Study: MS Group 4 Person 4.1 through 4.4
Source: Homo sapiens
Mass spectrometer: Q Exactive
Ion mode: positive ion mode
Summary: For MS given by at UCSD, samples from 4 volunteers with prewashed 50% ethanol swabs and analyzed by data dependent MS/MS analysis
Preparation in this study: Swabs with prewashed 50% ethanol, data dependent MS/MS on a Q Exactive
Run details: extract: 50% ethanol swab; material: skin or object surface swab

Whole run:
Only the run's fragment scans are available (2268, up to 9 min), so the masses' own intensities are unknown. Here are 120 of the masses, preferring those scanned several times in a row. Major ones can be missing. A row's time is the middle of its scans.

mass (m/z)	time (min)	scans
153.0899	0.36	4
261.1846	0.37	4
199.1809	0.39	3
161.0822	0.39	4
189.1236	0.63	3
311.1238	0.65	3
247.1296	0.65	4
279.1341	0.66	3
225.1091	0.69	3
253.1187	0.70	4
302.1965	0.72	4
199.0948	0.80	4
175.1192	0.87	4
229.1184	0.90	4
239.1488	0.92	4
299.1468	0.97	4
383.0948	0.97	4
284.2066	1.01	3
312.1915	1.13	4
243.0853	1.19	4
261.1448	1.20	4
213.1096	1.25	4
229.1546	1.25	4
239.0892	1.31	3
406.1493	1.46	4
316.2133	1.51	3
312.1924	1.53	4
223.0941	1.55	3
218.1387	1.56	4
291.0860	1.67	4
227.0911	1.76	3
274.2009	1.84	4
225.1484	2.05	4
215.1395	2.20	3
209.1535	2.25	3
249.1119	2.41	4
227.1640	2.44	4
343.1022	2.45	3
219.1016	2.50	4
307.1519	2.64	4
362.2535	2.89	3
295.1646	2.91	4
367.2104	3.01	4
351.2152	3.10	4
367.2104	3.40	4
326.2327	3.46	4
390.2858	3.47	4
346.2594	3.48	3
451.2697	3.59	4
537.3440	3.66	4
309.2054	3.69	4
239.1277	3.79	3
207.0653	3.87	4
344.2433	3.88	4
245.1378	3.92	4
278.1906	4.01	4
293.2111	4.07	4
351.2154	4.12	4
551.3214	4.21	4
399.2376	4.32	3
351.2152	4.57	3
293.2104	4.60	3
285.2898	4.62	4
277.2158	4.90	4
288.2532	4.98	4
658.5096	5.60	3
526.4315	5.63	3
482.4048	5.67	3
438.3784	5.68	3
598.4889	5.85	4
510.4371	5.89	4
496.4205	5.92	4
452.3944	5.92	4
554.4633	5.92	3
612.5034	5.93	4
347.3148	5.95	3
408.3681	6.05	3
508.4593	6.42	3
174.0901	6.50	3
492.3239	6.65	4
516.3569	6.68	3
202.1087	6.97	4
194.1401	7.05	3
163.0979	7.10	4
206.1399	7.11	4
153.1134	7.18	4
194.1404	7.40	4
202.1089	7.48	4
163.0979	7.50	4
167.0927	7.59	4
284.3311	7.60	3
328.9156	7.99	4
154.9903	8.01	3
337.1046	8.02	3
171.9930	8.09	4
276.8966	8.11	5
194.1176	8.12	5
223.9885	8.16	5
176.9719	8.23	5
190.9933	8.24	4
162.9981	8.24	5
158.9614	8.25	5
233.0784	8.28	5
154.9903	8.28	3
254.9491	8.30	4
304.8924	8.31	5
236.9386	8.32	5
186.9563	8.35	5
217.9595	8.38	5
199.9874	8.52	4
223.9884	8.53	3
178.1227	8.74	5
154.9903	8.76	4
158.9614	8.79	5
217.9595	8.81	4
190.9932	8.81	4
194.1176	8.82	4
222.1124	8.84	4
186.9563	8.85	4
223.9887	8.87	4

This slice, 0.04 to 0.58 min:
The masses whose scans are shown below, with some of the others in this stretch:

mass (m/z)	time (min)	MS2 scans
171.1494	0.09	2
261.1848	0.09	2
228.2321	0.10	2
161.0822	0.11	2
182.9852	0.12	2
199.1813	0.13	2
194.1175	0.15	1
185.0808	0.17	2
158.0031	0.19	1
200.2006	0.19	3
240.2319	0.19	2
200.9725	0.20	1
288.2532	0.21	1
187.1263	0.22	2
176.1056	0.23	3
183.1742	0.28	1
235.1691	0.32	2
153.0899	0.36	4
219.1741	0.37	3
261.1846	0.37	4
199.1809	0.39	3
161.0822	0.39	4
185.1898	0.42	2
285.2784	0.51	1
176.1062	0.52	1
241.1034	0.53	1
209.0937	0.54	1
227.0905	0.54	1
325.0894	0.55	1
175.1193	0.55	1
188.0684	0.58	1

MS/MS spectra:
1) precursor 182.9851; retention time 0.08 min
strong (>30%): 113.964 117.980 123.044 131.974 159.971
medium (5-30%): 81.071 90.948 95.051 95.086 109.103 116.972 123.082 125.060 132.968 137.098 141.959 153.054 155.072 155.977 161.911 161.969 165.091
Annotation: Reads as iron adduct ion (FeC5H7N2O2+).

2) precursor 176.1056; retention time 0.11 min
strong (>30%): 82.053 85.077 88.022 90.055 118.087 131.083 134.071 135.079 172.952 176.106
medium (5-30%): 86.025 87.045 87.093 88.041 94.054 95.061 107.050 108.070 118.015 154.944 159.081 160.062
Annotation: Precursor loses CH3NO to 131.083. Fragments with one fitting formula: 134.071 C7H8N3+.

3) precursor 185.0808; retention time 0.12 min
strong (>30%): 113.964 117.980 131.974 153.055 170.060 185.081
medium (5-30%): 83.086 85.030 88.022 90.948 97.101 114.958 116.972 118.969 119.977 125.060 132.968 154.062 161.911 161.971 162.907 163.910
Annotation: C9H13O4+; most likely C9H12O4 as [M+H]+. No structure assigned. Some main peaks are unassigned, so the spectrum may be mixed.

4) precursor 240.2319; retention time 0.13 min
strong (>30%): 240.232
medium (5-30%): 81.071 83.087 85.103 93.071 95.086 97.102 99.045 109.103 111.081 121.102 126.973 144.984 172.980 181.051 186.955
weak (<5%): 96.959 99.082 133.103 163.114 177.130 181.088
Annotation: Best ion formula, uncertain: C15H30NO+.

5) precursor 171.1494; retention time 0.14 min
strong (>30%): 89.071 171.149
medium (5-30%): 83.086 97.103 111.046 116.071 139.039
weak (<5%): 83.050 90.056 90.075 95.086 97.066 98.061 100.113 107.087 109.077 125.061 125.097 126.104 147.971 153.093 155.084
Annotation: C9H19N2O+; most likely C9H18N2O as [M+H]+. No structure assigned.
Structure candidates for C9H18N2O [M+H]+, most likely first: 24% 3-Cyclohexyl-1,1-dimethylurea, CN(C)C(=O)NC1CCCCC1 | 5% 1-Cyclohexyl-3-ethylurea, CCNC(=O)NC1CCCCC1 | 71% not listed
Assigned peaks: 171.149 = C9H19N2O+ (precursor) | 95.086 = C7H11+ (C2H8N2O lost) | 89.071 = C3H9N2O+ (C6H10 lost) | 83.086 = C6H11+ (C3H8N2O lost)

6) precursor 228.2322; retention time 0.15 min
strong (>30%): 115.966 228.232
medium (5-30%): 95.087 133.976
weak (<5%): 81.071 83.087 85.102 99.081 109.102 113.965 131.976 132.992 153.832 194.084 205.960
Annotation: Best ion formula, uncertain: C14H30NO+. This spectrum alone may not be enough to confirm it.

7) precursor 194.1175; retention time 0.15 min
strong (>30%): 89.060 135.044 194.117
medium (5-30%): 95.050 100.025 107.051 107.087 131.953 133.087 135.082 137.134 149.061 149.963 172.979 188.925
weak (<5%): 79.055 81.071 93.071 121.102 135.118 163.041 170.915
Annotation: The ion is C11H16NO2+.

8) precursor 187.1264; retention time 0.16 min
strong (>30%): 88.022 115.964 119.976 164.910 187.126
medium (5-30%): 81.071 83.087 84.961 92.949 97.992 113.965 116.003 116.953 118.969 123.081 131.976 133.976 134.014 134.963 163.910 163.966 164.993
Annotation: Best ion formula, uncertain: C9H19N2S+. Some main peaks are unassigned, so the spectrum may be mixed.

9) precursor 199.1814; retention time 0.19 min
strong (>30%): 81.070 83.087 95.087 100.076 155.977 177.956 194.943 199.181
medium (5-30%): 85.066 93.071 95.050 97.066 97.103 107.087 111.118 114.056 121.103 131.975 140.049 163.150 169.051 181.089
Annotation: Best ion formula, uncertain: C11H23N2O+. This spectrum alone may not be enough to confirm it.

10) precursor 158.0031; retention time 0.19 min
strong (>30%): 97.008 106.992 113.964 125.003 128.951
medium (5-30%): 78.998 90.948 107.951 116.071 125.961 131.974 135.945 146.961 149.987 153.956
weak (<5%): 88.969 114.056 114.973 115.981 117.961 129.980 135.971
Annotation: Likely inorganic or metal-containing ion. This scan alone may not settle the call.

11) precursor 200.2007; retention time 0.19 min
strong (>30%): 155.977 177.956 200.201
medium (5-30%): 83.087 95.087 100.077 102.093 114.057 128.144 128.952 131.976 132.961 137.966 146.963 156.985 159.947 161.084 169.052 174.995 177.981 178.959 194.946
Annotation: The ion is C12H26NO+. Some main peaks are unassigned, so the spectrum may be mixed.

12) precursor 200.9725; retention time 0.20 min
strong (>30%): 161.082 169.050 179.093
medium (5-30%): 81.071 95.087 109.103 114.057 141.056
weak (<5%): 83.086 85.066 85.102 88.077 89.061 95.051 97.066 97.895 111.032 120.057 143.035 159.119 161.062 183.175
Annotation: Likely inorganic or metal-containing ion. This scan alone may not settle the call.

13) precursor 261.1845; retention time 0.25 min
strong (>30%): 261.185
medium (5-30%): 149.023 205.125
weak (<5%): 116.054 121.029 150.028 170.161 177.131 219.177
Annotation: Best ion formula, uncertain: C17H25O2+. This spectrum alone may not be enough to confirm it.

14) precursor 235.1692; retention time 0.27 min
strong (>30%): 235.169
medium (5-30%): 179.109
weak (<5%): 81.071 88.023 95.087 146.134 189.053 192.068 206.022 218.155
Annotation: Best ion formula, uncertain: C15H23O2+.

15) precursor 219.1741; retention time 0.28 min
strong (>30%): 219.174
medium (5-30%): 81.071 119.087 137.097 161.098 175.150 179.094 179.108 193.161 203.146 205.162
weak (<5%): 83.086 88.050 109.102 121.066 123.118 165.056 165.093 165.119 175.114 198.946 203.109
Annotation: Best ion formula, uncertain: C15H23O+.

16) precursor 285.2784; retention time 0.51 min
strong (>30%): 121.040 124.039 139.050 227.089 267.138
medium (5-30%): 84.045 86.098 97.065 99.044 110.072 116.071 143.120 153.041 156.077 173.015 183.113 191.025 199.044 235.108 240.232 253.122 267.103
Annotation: Likely inorganic or metal-containing ion. This scan alone may not settle the call.

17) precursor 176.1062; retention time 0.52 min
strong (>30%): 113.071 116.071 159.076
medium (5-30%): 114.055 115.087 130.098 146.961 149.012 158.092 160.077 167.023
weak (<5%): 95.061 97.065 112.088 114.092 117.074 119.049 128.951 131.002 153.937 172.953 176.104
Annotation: Best ion formula, uncertain: C11H14NO+. This scan alone may not settle the call.

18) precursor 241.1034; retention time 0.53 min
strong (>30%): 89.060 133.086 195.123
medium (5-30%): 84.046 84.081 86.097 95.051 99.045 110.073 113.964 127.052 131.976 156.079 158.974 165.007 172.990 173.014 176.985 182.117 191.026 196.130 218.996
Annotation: Fragments with one fitting formula: 133.086 C6H13O3+, 99.045 C5H7O2+, 89.060 C4H9O2+.

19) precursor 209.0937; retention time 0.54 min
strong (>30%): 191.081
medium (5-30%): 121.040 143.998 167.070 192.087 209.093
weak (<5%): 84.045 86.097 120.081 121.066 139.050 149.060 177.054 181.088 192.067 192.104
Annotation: Reads as calcium adduct ion (CaC7H18N2ONa+).

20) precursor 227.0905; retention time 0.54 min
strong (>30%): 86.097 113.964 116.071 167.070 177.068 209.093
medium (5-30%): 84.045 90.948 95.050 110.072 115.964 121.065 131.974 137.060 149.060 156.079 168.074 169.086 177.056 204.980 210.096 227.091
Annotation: Precursor loses C2H4O2 to 167.070. Fragments with one fitting formula: 121.065 C8H9O+, 116.071 C5H10NO2+, 95.050 C6H7O+, 84.045 C4H6NO+.

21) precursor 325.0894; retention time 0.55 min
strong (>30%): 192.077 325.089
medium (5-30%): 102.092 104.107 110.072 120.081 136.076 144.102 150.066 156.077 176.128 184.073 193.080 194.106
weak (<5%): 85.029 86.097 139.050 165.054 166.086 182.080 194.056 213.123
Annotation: Best ion formula, uncertain: C13H18NaO8+. This scan alone may not settle the call.

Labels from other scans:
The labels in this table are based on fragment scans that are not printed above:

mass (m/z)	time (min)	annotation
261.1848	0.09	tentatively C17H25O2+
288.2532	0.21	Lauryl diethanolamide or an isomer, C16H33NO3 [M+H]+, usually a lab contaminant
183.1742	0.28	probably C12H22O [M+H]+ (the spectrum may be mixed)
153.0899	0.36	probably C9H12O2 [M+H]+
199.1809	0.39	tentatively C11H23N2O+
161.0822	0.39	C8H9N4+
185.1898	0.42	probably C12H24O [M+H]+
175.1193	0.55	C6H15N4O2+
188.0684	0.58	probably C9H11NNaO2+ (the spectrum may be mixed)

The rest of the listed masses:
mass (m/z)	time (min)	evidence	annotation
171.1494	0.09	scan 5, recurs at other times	probably C9H18N2O [M+H]+ (perhaps background, or a peak's tail)
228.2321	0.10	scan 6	tentatively C14H30NO+
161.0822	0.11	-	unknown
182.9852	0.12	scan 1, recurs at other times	probably an iron adduct ion (perhaps background, or a peak's tail)
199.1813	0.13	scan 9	tentatively C11H23N2O+
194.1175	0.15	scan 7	probably C11H16NO2+
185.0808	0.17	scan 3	probably C9H12O4 [M+H]+ (the spectrum may be mixed)
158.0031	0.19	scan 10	probably an inorganic or metal-containing ion
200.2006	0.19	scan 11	probably C12H26NO+ (the spectrum may be mixed)
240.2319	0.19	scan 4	tentatively C15H30NO+
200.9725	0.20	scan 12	probably an inorganic or metal-containing ion
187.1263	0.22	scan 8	tentatively C9H19N2S+ (the spectrum may be mixed)
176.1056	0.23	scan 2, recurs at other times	unknown (perhaps background, or a peak's tail)
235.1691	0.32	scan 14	tentatively C15H23O2+
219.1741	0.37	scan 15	tentatively C15H23O+
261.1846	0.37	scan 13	tentatively C17H25O2+
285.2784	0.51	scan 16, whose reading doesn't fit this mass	unknown
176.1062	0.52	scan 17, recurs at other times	tentatively C11H14NO+ (perhaps background, or a peak's tail)
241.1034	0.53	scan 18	unknown
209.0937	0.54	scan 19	probably a calcium adduct ion
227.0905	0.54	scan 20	unknown
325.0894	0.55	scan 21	tentatively C13H18NaO8+